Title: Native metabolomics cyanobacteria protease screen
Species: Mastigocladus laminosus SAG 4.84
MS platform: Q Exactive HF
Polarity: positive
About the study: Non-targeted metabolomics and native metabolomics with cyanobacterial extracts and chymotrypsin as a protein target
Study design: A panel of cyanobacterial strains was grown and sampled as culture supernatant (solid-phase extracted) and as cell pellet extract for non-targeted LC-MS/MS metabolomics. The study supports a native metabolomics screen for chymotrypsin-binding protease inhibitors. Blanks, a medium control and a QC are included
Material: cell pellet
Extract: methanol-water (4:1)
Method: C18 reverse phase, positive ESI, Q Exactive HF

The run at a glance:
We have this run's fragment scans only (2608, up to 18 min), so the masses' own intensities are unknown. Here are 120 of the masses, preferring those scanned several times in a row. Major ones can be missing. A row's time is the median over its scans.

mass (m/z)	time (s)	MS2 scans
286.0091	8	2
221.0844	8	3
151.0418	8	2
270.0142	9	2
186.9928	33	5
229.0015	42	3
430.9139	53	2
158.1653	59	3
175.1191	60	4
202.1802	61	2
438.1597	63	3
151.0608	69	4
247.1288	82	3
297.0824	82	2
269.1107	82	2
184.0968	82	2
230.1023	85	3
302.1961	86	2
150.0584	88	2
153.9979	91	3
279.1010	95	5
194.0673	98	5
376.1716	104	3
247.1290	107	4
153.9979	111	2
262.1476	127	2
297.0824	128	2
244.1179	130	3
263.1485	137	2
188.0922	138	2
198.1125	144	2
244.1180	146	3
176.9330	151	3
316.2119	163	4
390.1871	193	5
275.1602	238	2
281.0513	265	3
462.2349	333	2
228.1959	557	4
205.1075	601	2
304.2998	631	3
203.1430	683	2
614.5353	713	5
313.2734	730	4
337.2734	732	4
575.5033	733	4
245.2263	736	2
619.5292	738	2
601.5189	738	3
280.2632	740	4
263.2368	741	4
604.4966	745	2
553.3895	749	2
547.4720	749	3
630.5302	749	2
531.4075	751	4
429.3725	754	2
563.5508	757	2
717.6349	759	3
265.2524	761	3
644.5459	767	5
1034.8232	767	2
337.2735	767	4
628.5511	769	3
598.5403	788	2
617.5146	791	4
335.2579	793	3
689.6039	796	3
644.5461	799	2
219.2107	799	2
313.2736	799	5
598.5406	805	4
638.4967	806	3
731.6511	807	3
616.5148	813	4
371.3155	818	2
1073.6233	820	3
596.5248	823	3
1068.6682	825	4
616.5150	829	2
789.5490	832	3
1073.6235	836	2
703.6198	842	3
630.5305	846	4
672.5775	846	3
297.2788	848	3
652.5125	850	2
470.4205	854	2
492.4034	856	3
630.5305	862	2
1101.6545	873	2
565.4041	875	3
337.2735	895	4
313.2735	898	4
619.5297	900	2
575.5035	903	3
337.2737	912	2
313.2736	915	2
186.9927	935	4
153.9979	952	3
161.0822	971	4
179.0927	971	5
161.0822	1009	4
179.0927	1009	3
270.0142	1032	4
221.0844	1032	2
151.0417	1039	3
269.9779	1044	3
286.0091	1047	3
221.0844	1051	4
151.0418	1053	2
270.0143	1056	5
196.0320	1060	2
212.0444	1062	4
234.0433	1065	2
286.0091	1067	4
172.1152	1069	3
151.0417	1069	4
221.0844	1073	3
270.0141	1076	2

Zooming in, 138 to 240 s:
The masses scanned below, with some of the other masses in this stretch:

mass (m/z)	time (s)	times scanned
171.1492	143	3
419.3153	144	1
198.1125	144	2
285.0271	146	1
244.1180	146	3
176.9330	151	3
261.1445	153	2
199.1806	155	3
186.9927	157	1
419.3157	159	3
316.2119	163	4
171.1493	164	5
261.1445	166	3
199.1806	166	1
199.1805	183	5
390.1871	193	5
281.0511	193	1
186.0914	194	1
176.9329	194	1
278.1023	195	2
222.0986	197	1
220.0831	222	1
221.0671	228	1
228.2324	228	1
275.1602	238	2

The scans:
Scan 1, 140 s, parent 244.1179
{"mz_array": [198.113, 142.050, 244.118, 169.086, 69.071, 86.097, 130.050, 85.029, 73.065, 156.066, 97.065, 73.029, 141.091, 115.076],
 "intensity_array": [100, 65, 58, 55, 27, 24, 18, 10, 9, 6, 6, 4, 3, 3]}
C11H18NO5+; most likely C11H17NO5 as [M+H]+. No structure assigned. Likely class: Carboxylic acids and derivatives.
Ranked candidates for C11H17NO5 [M+H]+: CC(C)CC(C(=O)O)N1CC(C(=O)O)CC1=O (0.37) | CCC(C)C(C(=O)O)N1CC(C(=O)O)CC1=O (0.05) | something else (0.58)
Fragment ions: 69.071 = C5H9+ (C6H9NO5 lost) | 73.029 = C3H5O2+ (C8H13NO3 lost) | 73.065 = C4H9O+ (C7H9NO4 lost) | 85.029 = C4H5O2+ (C7H13NO3 lost) | 86.097 = C5H12N+ (C6H6O5 lost) | 97.065 = C6H9O+ (C5H9NO4 lost) | 130.050 = C5H8NO3+ (C6H10O2 lost) | 142.050 = C6H8NO3+ (C5H10O2 lost) | 156.066 = C7H10NO3+ (C4H8O2 lost) | 169.086 = C9H13O3+ (C2H5NO2 lost) | 198.113 = C10H16NO3+ (CH2O2 lost) | 244.118 = precursor

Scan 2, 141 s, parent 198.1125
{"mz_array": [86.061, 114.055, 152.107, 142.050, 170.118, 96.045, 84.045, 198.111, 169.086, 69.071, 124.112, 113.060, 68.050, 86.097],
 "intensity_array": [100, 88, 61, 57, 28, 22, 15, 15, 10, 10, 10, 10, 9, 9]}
Composition C10H16NO3+; not identified further.
Fragment ions: 68.050 = C4H6N+ (C6H10O3 lost) | 69.071 = C5H9+ (C5H7NO3 lost) | 84.045 = C4H6NO+ (C6H10O2 lost) | 86.061 = C4H8NO+ (C6H8O2 lost) | 86.097 = C5H12N+ (C5H4O3 lost) | 96.045 = C5H6NO+ (C5H10O2 lost) | 113.060 = C6H9O2+ (C4H7NO lost) | 114.055 = C5H8NO2+ (C5H8O lost) | 124.112 = C8H14N+ (C2H2O3 lost) | 142.050 = C6H8NO3+ (C4H8 lost) | 152.107 = C9H14NO+ (CH2O2 lost) | 169.086 = C9H13O3+ (CH3N lost) | 170.118 = C9H16NO2+ (CO lost) | 198.111 = precursor

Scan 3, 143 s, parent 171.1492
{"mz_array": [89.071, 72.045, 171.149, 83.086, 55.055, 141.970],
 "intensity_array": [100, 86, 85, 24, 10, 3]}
C9H19N2O+; most likely C9H18N2O as [M+H]+. No structure assigned.
Ranked candidates for C9H18N2O [M+H]+: 3-Cyclohexyl-1,1-dimethylurea, CN(C)C(=O)NC1CCCCC1 (0.28) | something else (0.72)
Fragment ions: 55.055 = C4H7+ (C5H12N2O lost) | 72.045 = C3H6NO+ (C6H13N lost) | 83.086 = C6H11+ (C3H8N2O lost) | 89.071 = C3H9N2O+ (C6H10 lost) | 171.149 = precursor

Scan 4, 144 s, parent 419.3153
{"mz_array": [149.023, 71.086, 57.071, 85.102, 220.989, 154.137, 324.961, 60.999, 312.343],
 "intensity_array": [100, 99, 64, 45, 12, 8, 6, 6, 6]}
Formula C26H42O4 ([M+H]+), rings plus double bonds: 6. No structure assigned.
Fragment ions: 57.071 = C4H9+ | 71.086 = C5H11+ | 85.102 = C6H13+ | 149.023 = C8H5O3+

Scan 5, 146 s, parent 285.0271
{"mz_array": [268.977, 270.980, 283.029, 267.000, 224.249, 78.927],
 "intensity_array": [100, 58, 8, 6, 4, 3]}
Reads as inorganic or metal-containing ion.

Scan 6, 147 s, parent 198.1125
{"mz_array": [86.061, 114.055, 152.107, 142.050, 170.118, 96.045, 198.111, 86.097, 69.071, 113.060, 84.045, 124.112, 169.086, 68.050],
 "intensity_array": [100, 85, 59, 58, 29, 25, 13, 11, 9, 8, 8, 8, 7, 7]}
Composition C10H16NO3+; not identified further.
Fragment ions: 68.050 = C4H6N+ (C6H10O3 lost) | 69.071 = C5H9+ (C5H7NO3 lost) | 84.045 = C4H6NO+ (C6H10O2 lost) | 86.061 = C4H8NO+ (C6H8O2 lost) | 86.097 = C5H12N+ (C5H4O3 lost) | 96.045 = C5H6NO+ (C5H10O2 lost) | 113.060 = C6H9O2+ (C4H7NO lost) | 114.055 = C5H8NO2+ (C5H8O lost) | 124.112 = C8H14N+ (C2H2O3 lost) | 142.050 = C6H8NO3+ (C4H8 lost) | 152.107 = C9H14NO+ (CH2O2 lost) | 169.086 = C9H13O3+ (CH3N lost) | 170.118 = C9H16NO2+ (CO lost) | 198.111 = precursor

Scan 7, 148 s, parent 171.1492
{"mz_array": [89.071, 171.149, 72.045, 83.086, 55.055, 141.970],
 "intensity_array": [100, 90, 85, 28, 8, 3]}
C9H19N2O+; most likely C9H18N2O as [M+H]+. No structure assigned.
Ranked candidates for C9H18N2O [M+H]+: 3-Cyclohexyl-1,1-dimethylurea, CN(C)C(=O)NC1CCCCC1 (0.28) | something else (0.72)
Fragment ions: 55.055 = C4H7+ (C5H12N2O lost) | 72.045 = C3H6NO+ (C6H13N lost) | 83.086 = C6H11+ (C3H8N2O lost) | 89.071 = C3H9N2O+ (C6H10 lost) | 171.149 = precursor

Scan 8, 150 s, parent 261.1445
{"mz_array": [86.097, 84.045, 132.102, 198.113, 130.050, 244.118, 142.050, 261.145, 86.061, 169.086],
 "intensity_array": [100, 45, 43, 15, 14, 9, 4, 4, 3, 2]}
Level 2: gamma-Glutamylleucine | C11H20N2O5 | [M+H]+ | CC(C)CC(NC(=O)CCC(N)C(=O)O)C(=O)O Stereochemistry is not determined. Compound class: Organic acids and derivatives / Carboxylic acids and derivatives.
Fragment ions: 84.045 = C4H6NO+ (C7H15NO4 lost) | 86.061 = C4H8NO+ (C7H13NO4 lost) | 86.097 = C5H12N+ (C6H9NO5 lost) | 130.050 = C5H8NO3+ (C6H13NO2 lost) | 132.102 = C6H14NO2+ (C5H7NO3 lost) | 142.050 = C6H8NO3+ (C5H13NO2 lost) | 169.086 = C9H13O3+ (C2H8N2O2 lost) | 198.113 = C10H16NO3+ (CH5NO2 lost) | 244.118 = C11H18NO5+ (NH3 lost) | 261.145 = precursor

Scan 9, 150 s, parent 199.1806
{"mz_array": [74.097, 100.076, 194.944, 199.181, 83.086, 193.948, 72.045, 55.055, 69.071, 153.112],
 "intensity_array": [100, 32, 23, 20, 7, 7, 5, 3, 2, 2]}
C11H23N2O+; most likely C11H22N2O as [M+H]+. No structure assigned. Likely class: Organic carbonic acids and derivatives.
Ranked candidates for C11H22N2O [M+H]+: 3-cyclohexyl-1,1-diethylurea, CCN(CC)C(=O)NC1CCCCC1 (0.20) | something else (0.80)
Fragment ions: 72.045 = C3H6NO+ (C8H17N lost) | 74.097 = C4H12N+ (C7H11NO lost) | 83.086 = C6H11+ (C5H12N2O lost) | 100.076 = C5H10NO+ (C6H13N lost) | 199.181 = precursor

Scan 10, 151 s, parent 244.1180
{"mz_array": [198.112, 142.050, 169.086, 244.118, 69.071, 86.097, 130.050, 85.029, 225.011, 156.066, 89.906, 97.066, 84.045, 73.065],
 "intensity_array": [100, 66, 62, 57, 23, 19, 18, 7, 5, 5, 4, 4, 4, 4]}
C11H18NO5+; most likely C11H17NO5 as [M+H]+. No structure assigned. Likely class: Carboxylic acids and derivatives.
Ranked candidates for C11H17NO5 [M+H]+: CC(C)CC(C(=O)O)N1CC(C(=O)O)CC1=O (0.37) | CCC(C)C(C(=O)O)N1CC(C(=O)O)CC1=O (0.05) | something else (0.58)
Fragment ions: 69.071 = C5H9+ (C6H9NO5 lost) | 84.045 = C4H6NO+ (C7H12O4 lost) | 85.029 = C4H5O2+ (C7H13NO3 lost) | 86.097 = C5H12N+ (C6H6O5 lost) | 97.066 = C6H9O+ (C5H9NO4 lost) | 130.050 = C5H8NO3+ (C6H10O2 lost) | 142.050 = C6H8NO3+ (C5H10O2 lost) | 156.066 = C7H10NO3+ (C4H8O2 lost) | 169.086 = C9H13O3+ (C2H5NO2 lost) | 198.112 = C10H16NO3+ (CH2O2 lost) | 244.118 = precursor

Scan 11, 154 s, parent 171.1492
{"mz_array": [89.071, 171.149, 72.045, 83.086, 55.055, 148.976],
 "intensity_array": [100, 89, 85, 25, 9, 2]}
C9H19N2O+; most likely C9H18N2O as [M+H]+. No structure assigned.
Ranked candidates for C9H18N2O [M+H]+: 3-Cyclohexyl-1,1-dimethylurea, CN(C)C(=O)NC1CCCCC1 (0.28) | something else (0.72)
Fragment ions: 55.055 = C4H7+ (C5H12N2O lost) | 72.045 = C3H6NO+ (C6H13N lost) | 83.086 = C6H11+ (C3H8N2O lost) | 89.071 = C3H9N2O+ (C6H10 lost) | 171.149 = precursor

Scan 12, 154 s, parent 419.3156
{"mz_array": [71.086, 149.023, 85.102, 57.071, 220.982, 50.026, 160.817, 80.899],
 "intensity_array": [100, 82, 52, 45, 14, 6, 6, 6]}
Formula only (level 4): ion C26H43O4+; adduct uncertain.
Fragment ions: 57.071 = C4H9+ | 71.086 = C5H11+ | 85.102 = C6H13+ | 149.023 = C8H5O3+

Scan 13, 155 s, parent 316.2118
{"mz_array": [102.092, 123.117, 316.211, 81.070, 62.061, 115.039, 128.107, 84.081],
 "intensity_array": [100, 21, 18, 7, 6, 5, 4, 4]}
C16H30NO5+; most likely C16H29NO5 as [M+H]+. No structure assigned. Likely class: Fatty Acyls.
Ranked candidates for C16H29NO5 [M+H]+: COC(=O)CCC(=O)OCCN1C(C)(C)CC(O)CC1(C)C (0.11) | CC1(C)CC(OC(=O)CCCC(=O)O)CC(C)(C)N1CCO (in silico) (0.03) | COC(=O)CCC(=O)OC1CC(C)(C)N(CCO)C(C)(C)C1 (in silico) (0.03) | something else (0.83)
Fragment ions: 62.061 = C2H8NO+ | 81.070 = C6H9+ | 102.092 = C5H12NO+ | 115.039 = C5H7O3+ | 123.117 = C9H15+ (C7H15NO5 lost) | 128.107 = C7H14NO+ (C9H16O4 lost) | 316.211 = precursor

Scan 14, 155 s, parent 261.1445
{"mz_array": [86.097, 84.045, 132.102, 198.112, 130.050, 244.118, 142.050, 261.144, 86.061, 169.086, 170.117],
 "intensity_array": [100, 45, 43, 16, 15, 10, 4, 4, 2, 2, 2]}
[M+H]+ of gamma-Glutamylleucine (C11H20N2O5); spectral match. CC(C)CC(NC(=O)CCC(N)C(=O)O)C(=O)O A positional isomer or stereoisomer could give the same spectrum. (Organic acids and derivatives > Carboxylic acids and derivatives).
Fragment ions: 84.045 = C4H6NO+ (C7H15NO4 lost) | 86.061 = C4H8NO+ (C7H13NO4 lost) | 86.097 = C5H12N+ (C6H9NO5 lost) | 130.050 = C5H8NO3+ (C6H13NO2 lost) | 132.102 = C6H14NO2+ (C5H7NO3 lost) | 142.050 = C6H8NO3+ (C5H13NO2 lost) | 169.086 = C9H13O3+ (C2H8N2O2 lost) | 170.117 = C9H16NO2+ (C2H5NO3 lost) | 198.112 = C10H16NO3+ (CH5NO2 lost) | 244.118 = C11H18NO5+ (NH3 lost) | 261.144 = precursor

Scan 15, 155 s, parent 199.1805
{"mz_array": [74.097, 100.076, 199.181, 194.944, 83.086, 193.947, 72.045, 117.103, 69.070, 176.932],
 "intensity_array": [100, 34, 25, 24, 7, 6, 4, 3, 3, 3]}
C11H23N2O+; most likely C11H22N2O as [M+H]+. No structure assigned. Likely class: Organic carbonic acids and derivatives.
Ranked candidates for C11H22N2O [M+H]+: 3-cyclohexyl-1,1-diethylurea, CCN(CC)C(=O)NC1CCCCC1 (0.20) | something else (0.80)
Fragment ions: 74.097 = C4H12N+ (C7H11NO lost) | 83.086 = C6H11+ (C5H12N2O lost) | 100.076 = C5H10NO+ (C6H13N lost) | 199.181 = precursor

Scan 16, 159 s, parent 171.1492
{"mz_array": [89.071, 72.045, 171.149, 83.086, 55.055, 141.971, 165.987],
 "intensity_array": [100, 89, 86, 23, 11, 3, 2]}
C9H19N2O+; most likely C9H18N2O as [M+H]+. No structure assigned.
Ranked candidates for C9H18N2O [M+H]+: 3-Cyclohexyl-1,1-dimethylurea, CN(C)C(=O)NC1CCCCC1 (0.28) | something else (0.72)
Fragment ions: 55.055 = C4H7+ (C5H12N2O lost) | 72.045 = C3H6NO+ (C6H13N lost) | 83.086 = C6H11+ (C3H8N2O lost) | 89.071 = C3H9N2O+ (C6H10 lost) | 171.149 = precursor

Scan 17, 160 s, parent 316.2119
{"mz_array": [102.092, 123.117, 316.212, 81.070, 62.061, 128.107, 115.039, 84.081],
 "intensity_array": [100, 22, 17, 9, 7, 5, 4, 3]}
C16H30NO5+; most likely C16H29NO5 as [M+H]+. No structure assigned. Likely class: Fatty Acyls.
Ranked candidates for C16H29NO5 [M+H]+: COC(=O)CCC(=O)OCCN1C(C)(C)CC(O)CC1(C)C (0.11) | CC1(C)CC(OC(=O)CCCC(=O)O)CC(C)(C)N1CCO (in silico) (0.03) | COC(=O)CCC(=O)OC1CC(C)(C)N(CCO)C(C)(C)C1 (in silico) (0.03) | something else (0.83)
Fragment ions: 62.061 = C2H8NO+ | 81.070 = C6H9+ | 102.092 = C5H12NO+ | 115.039 = C5H7O3+ | 123.117 = C9H15+ (C7H15NO5 lost) | 128.107 = C7H14NO+ (C9H16O4 lost) | 316.212 = precursor

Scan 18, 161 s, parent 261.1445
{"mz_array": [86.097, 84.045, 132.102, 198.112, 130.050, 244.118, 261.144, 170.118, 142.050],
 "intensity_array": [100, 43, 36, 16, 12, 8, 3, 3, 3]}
[M+H]+ of gamma-Glutamylleucine (C11H20N2O5); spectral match. CC(C)CC(NC(=O)CCC(N)C(=O)O)C(=O)O A positional isomer or stereoisomer could give the same spectrum. Compound class: Organic acids and derivatives > Carboxylic acids and derivatives.
Fragment ions: 84.045 = C4H6NO+ (C7H15NO4 lost) | 86.097 = C5H12N+ (C6H9NO5 lost) | 130.050 = C5H8NO3+ (C6H13NO2 lost) | 132.102 = C6H14NO2+ (C5H7NO3 lost) | 142.050 = C6H8NO3+ (C5H13NO2 lost) | 170.118 = C9H16NO2+ (C2H5NO3 lost) | 198.112 = C10H16NO3+ (CH5NO2 lost) | 244.118 = C11H18NO5+ (NH3 lost) | 261.144 = precursor

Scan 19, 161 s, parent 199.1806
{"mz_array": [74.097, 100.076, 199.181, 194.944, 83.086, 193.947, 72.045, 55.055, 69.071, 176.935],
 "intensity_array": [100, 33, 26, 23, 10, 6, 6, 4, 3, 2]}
C11H23N2O+; most likely C11H22N2O as [M+H]+. No structure assigned. Likely class: Organic carbonic acids and derivatives.
Ranked candidates for C11H22N2O [M+H]+: 3-cyclohexyl-1,1-diethylurea, CCN(CC)C(=O)NC1CCCCC1 (0.20) | something else (0.80)
Fragment ions: 72.045 = C3H6NO+ (C8H17N lost) | 74.097 = C4H12N+ (C7H11NO lost) | 83.086 = C6H11+ (C5H12N2O lost) | 100.076 = C5H10NO+ (C6H13N lost) | 199.181 = precursor

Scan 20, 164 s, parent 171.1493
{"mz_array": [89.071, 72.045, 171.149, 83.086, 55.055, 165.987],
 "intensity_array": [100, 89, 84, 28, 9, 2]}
C9H19N2O+; most likely C9H18N2O as [M+H]+. No structure assigned.
Ranked candidates for C9H18N2O [M+H]+: 3-Cyclohexyl-1,1-dimethylurea, CN(C)C(=O)NC1CCCCC1 (0.28) | something else (0.72)
Fragment ions: 55.055 = C4H7+ (C5H12N2O lost) | 72.045 = C3H6NO+ (C6H13N lost) | 83.086 = C6H11+ (C3H8N2O lost) | 89.071 = C3H9N2O+ (C6H10 lost) | 171.149 = precursor

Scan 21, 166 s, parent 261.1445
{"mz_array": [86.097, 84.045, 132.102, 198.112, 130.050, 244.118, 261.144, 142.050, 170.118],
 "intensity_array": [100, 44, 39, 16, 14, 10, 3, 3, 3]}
Putatively gamma-Glutamylleucine (C11H20N2O5, [M+H]+): O=C(O)C(N)CCC(=O)NC(CC(C)C)C(=O)O Regioisomers cannot be ruled out by MS2. Compound class: Organic acids and derivatives / Carboxylic acids and derivatives.
Fragment ions: 84.045 = C4H6NO+ (C7H15NO4 lost) | 86.097 = C5H12N+ (C6H9NO5 lost) | 130.050 = C5H8NO3+ (C6H13NO2 lost) | 132.102 = C6H14NO2+ (C5H7NO3 lost) | 142.050 = C6H8NO3+ (C5H13NO2 lost) | 170.118 = C9H16NO2+ (C2H5NO3 lost) | 198.112 = C10H16NO3+ (CH5NO2 lost) | 244.118 = C11H18NO5+ (NH3 lost) | 261.144 = precursor

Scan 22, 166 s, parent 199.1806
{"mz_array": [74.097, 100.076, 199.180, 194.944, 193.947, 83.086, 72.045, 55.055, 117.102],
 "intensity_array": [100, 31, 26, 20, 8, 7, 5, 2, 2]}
C11H23N2O+; most likely C11H22N2O as [M+H]+. No structure assigned. Likely class: Organic carbonic acids and derivatives.
Ranked candidates for C11H22N2O [M+H]+: 3-cyclohexyl-1,1-diethylurea, CCN(CC)C(=O)NC1CCCCC1 (0.20) | something else (0.80)
Fragment ions: 72.045 = C3H6NO+ (C8H17N lost) | 74.097 = C4H12N+ (C7H11NO lost) | 83.086 = C6H11+ (C5H12N2O lost) | 100.076 = C5H10NO+ (C6H13N lost) | 199.180 = precursor

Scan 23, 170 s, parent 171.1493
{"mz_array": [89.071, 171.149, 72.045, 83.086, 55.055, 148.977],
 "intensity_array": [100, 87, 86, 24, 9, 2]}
C9H19N2O+; most likely C9H18N2O as [M+H]+. No structure assigned.
Ranked candidates for C9H18N2O [M+H]+: 3-Cyclohexyl-1,1-dimethylurea, CN(C)C(=O)NC1CCCCC1 (0.28) | something else (0.72)
Fragment ions: 55.055 = C4H7+ (C5H12N2O lost) | 72.045 = C3H6NO+ (C6H13N lost) | 83.086 = C6H11+ (C3H8N2O lost) | 89.071 = C3H9N2O+ (C6H10 lost) | 171.149 = precursor

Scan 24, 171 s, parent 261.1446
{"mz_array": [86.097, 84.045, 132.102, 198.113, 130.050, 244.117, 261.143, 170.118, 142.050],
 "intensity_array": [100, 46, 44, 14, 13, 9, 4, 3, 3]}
[M+H]+, C11H20N2O5, C(N)(CCC(=O)NC(CC(C)C)C(=O)O)C(=O)O, gamma-Glutamylleucine [level 2] Regioisomers cannot be ruled out by MS2. (Carboxylic acids and derivatives).
Fragment ions: 84.045 = C4H6NO+ (C7H15NO4 lost) | 86.097 = C5H12N+ (C6H9NO5 lost) | 130.050 = C5H8NO3+ (C6H13NO2 lost) | 132.102 = C6H14NO2+ (C5H7NO3 lost) | 142.050 = C6H8NO3+ (C5H13NO2 lost) | 170.118 = C9H16NO2+ (C2H5NO3 lost) | 198.113 = C10H16NO3+ (CH5NO2 lost) | 261.143 = precursor

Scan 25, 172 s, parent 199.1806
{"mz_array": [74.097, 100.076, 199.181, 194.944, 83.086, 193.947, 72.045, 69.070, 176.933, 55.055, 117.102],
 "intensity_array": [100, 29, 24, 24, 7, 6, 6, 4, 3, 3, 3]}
C11H23N2O+; most likely C11H22N2O as [M+H]+. No structure assigned. Likely class: Organic carbonic acids and derivatives.
Ranked candidates for C11H22N2O [M+H]+: 3-cyclohexyl-1,1-diethylurea, CCN(CC)C(=O)NC1CCCCC1 (0.20) | something else (0.80)
Fragment ions: 69.070 = C5H9+ (C6H14N2O lost) | 72.045 = C3H6NO+ (C8H17N lost) | 74.097 = C4H12N+ (C7H11NO lost) | 83.086 = C6H11+ (C5H12N2O lost) | 100.076 = C5H10NO+ (C6H13N lost) | 199.181 = precursor

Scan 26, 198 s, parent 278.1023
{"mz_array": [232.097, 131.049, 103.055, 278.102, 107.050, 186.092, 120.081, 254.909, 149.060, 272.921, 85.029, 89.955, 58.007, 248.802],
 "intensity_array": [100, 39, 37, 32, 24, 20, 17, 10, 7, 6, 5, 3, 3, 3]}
C14H16NO5+; most likely C14H15NO5 as [M+H]+. No structure assigned. Likely class: Carboxylic acids and derivatives.
Ranked candidates: O=C(O)C1CCC(=O)N1C(Cc1ccccc1)C(=O)O as [M+H]+ (in silico) (0.17) | 2-[[(1R)-1-carboxy-2-phenylethyl]amino]pentanedioic acid, O=C(O)CCC(NC(Cc1ccccc1)C(=O)O)C(=O)O as [M+H-H2O]+ (0.07) | O=C(O)C1CC(=O)N(C(Cc2ccccc2)C(=O)O)C1 as [M+H]+ (0.05) | CC(=CC(=O)O)C(=O)NC(Cc1ccccc1)C(=O)O as [M+H]+ (0.04) | something else (0.67)
Fragment ions: 85.029 = C4H5O2+ (C10H11NO3 lost) | 103.055 = C8H7+ (C6H9NO5 lost) | 107.050 = C7H7O+ (C7H9NO4 lost) | 120.081 = C8H10N+ (C6H6O5 lost) | 131.049 = C9H7O+ (C5H9NO4 lost) | 149.060 = C9H9O2+ (C5H7NO3 lost) | 186.092 = C12H12NO+ (C2H4O4 lost) | 232.097 = C13H14NO3+ (CH2O2 lost) | 278.102 = precursor

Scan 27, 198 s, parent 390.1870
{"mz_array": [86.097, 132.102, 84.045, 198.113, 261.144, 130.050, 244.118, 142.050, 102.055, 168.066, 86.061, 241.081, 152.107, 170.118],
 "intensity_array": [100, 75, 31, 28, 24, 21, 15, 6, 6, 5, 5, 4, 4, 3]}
C16H28N3O8+; most likely C16H27N3O8 as [M+H]+. No structure assigned. Likely class: Carboxylic acids and derivatives.
Ranked candidates for C16H27N3O8 [M+H]+: CC(C)CC(NC(=O)CCC(NC(=O)CCC(N)C(=O)O)C(=O)O)C(=O)O (in silico) (0.19) | something else (0.81)
Fragment ions: 84.045 = C4H6NO+ | 86.061 = C4H8NO+ | 86.097 = C5H12N+ | 102.055 = C4H8NO2+ | 130.050 = C5H8NO3+ | 132.102 = C6H14NO2+ | 142.050 = C6H8NO3+ | 168.066 = C8H10NO3+ | 198.113 = C10H16NO3+ (C6H12N2O5 lost) | 244.118 = C11H18NO5+ (C5H10N2O3 lost) | 261.144 = C11H21N2O5+ (C5H7NO3 lost)

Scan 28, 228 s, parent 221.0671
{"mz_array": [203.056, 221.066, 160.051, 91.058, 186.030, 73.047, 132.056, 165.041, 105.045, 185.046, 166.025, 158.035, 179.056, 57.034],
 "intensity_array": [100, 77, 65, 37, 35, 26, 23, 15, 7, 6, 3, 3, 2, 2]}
6-propionylpteridine-2,4(1H,3H)-dione, C9H8N4O3, [M+H]+, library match (level 2). SMILES c1(=O)[nH]c(=O)[nH]c2ncc(C(=O)CC)nc12. Class: Organoheterocyclic compounds > Pteridines and derivatives.
Fragment ions: 57.034 = C3H5O+ (C6H4N4O2 lost) | 105.045 = C6H5N2+ (C3H4N2O3 lost) | 132.056 = C7H6N3+ (C2H3NO3 lost) | 160.051 = C8H6N3O+ (CH3NO2 lost) | 165.041 = C6H5N4O2+ from *c1cnc2[nH]c(=O)[nH]c(=O)c2n1 | 166.025 = C6H4N3O3+ (C3H5N lost) | 179.056 = C7H7N4O2+ (C2H2O lost) | 185.046 = C9H5N4O+ (2 H2O lost) | 203.056 = C9H7N4O2+ (H2O lost) | 221.066 = precursor

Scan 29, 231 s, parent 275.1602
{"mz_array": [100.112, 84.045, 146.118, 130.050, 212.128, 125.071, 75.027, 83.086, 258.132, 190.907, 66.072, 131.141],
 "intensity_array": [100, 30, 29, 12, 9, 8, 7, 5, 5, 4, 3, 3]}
C12H23N2O5+; most likely C12H22N2O5 as [M+H]+. No structure assigned. Likely class: Carboxylic acids and derivatives.
Ranked candidates for C12H22N2O5 [M+H]+: CCCCCC(NC(=O)CCC(N)C(=O)O)C(=O)O (in silico) (0.11) | something else (0.89)
Fragment ions: 83.086 = C6H11+ (C6H12N2O5 lost) | 84.045 = C4H6NO+ (C8H17NO4 lost) | 100.112 = C6H14N+ (C6H9NO5 lost) | 125.071 = C6H9N2O+ (C6H14O4 lost) | 130.050 = C5H8NO3+ (C7H15NO2 lost) | 146.118 = C7H16NO2+ (C5H7NO3 lost) | 212.128 = C11H18NO3+ (CH5NO2 lost)

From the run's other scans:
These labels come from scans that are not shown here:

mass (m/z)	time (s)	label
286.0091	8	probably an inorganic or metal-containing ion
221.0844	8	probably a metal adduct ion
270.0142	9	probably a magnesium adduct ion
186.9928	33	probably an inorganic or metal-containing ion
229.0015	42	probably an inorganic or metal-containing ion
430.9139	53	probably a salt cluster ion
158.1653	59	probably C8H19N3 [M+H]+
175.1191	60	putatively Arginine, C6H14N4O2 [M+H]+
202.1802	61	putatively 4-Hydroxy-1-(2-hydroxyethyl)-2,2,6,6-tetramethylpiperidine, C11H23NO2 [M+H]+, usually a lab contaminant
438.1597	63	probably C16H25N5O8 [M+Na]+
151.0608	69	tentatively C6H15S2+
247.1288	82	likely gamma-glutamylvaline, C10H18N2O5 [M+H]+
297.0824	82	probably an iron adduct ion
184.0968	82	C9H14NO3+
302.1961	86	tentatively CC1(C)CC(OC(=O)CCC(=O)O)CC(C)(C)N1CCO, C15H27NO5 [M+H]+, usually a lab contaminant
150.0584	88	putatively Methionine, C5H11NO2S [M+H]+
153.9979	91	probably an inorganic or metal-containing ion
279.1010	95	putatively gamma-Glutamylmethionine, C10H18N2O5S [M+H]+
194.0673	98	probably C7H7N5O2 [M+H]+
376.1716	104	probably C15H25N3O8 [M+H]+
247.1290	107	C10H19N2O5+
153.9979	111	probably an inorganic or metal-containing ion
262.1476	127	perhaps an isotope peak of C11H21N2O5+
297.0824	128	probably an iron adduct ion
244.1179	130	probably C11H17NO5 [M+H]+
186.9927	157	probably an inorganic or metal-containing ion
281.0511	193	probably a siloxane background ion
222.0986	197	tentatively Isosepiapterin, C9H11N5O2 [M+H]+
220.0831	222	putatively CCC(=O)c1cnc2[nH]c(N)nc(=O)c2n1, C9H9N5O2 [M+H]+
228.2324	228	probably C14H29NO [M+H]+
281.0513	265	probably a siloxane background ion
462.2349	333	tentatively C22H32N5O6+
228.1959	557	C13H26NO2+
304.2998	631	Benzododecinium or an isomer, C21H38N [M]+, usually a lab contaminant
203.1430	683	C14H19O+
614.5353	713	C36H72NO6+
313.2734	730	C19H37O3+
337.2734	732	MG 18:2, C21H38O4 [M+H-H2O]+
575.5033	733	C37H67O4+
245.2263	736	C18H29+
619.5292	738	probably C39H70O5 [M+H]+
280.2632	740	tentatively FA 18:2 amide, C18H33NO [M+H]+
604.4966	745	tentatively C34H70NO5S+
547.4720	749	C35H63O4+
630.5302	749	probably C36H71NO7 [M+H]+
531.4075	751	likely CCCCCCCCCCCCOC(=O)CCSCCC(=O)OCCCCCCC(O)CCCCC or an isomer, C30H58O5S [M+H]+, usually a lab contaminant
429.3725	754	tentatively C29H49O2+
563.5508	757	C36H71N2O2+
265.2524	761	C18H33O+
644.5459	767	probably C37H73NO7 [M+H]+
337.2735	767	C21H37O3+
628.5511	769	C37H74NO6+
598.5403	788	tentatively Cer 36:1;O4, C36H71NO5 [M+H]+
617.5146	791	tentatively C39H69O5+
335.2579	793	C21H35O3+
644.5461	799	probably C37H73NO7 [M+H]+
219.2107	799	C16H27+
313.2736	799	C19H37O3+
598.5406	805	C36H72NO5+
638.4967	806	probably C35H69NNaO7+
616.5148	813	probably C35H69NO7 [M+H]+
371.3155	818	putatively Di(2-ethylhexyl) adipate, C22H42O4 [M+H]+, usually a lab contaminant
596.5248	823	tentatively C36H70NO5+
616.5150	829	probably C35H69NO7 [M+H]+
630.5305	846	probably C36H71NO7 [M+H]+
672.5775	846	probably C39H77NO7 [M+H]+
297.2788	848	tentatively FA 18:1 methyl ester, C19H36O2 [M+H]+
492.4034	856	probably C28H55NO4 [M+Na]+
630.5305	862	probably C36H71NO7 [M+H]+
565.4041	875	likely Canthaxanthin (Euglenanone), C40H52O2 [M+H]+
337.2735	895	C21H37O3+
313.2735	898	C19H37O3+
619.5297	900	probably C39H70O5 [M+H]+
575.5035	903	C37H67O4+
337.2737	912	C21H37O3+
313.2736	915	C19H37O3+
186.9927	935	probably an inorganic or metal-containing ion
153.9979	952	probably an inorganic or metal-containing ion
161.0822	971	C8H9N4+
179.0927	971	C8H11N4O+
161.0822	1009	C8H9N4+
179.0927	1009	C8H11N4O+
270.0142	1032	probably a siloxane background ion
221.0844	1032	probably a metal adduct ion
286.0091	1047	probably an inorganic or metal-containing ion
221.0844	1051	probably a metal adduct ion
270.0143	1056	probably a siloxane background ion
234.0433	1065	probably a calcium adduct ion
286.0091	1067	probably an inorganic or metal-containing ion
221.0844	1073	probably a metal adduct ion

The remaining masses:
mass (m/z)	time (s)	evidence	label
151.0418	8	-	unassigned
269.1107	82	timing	probably [M+Na]+ of the molecule that gives 247.1288 (likely gamma-glutamylvaline)
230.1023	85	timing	probably [M+H-NH3]+ of the molecule that gives 247.1288 (likely gamma-glutamylvaline)
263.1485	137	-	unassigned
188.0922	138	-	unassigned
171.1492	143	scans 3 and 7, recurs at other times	probably C9H18N2O [M+H]+ (perhaps background, or a peak's tail)
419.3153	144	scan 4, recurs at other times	probably C26H42O4 [M+H]+ (perhaps background, or a peak's tail)
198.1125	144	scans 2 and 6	C10H16NO3+
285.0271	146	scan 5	probably an inorganic or metal-containing ion
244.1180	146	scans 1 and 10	probably C11H17NO5 [M+H]+
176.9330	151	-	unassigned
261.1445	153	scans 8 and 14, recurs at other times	putatively gamma-Glutamylleucine or an isomer, C11H20N2O5 [M+H]+ (perhaps background, or a peak's tail)
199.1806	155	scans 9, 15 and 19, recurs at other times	probably C11H22N2O [M+H]+ (perhaps background, or a peak's tail)
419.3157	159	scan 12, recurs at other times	C26H43O4+ (perhaps background, or a peak's tail)
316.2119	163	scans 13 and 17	probably C16H29NO5 [M+H]+
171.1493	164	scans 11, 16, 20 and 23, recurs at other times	probably C9H18N2O [M+H]+ (perhaps background, or a peak's tail)
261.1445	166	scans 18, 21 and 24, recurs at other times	putatively gamma-Glutamylleucine or an isomer, C11H20N2O5 [M+H]+ (perhaps background, or a peak's tail)
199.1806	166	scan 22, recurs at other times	probably C11H22N2O [M+H]+ (perhaps background, or a peak's tail)
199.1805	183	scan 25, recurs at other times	probably C11H22N2O [M+H]+ (perhaps background, or a peak's tail)
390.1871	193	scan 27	probably C16H27N3O8 [M+H]+
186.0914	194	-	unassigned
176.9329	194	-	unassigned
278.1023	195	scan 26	probably C14H15NO5 [M+H]+
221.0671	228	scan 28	putatively 6-propionylpteridine-2,4(1H,3H)-dione, C9H8N4O3 [M+H]+
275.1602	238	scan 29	probably C12H22N2O5 [M+H]+
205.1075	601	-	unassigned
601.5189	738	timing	probably [M+H-H2O]+ of the molecule that gives 619.5292 (C39H70O5)
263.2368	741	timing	probably [M+H-NH3]+ of the molecule that gives 280.2632 (tentatively FA 18:2 amide)
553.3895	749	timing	probably [M+Na]+ of the molecule that gives 531.4075 (likely CCCCCCCCCCCCOC(=O)CCSCCC(=O)OCCCCCCC(O)CCCCC or an isomer), usually a lab contaminant
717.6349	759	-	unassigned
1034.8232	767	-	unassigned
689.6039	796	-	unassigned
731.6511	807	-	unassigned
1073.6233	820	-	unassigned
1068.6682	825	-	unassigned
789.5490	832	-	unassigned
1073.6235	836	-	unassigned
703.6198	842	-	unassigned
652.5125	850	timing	probably [M+Na]+ of the molecule that gives 630.5305 (C36H71NO7)
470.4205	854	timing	probably [M+H]+ of the molecule that gives 492.4034 (C28H55NO4)
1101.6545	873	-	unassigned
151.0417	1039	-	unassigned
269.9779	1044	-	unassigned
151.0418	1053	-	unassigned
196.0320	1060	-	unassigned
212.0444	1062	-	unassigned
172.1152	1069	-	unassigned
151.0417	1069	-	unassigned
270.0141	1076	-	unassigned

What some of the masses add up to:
- At 82 s, 3 masses probably come from one molecule, likely gamma-glutamylvaline (C10H18N2O5): 247.1288 [M+H]+, 269.1107 [M+Na]+ and 230.1023 [M+H-NH3]+.
- At 738 s, 2 masses probably come from one molecule, C39H70O5: 619.5292 [M+H]+ and 601.5189 [M+H-H2O]+.
- At 740 s, 2 masses probably come from one molecule, tentatively FA 18:2 amide (C18H33NO): 280.2632 [M+H]+ and 263.2368 [M+H-NH3]+.
- At 751 s, 2 masses probably come from one molecule, likely CCCCCCCCCCCCOC(=O)CCSCCC(=O)OCCCCCCC(O)CCCCC or an isomer (C30H58O5S), usually a lab contaminant: 531.4075 [M+H]+ and 553.3895 [M+Na]+.
- At 846 s, 2 masses probably come from one molecule, C36H71NO7: 630.5305 [M+H]+ and 652.5125 [M+Na]+.
- At 856 s, 2 masses probably come from one molecule, C28H55NO4: 492.4034 [M+Na]+ and 470.4205 [M+H]+.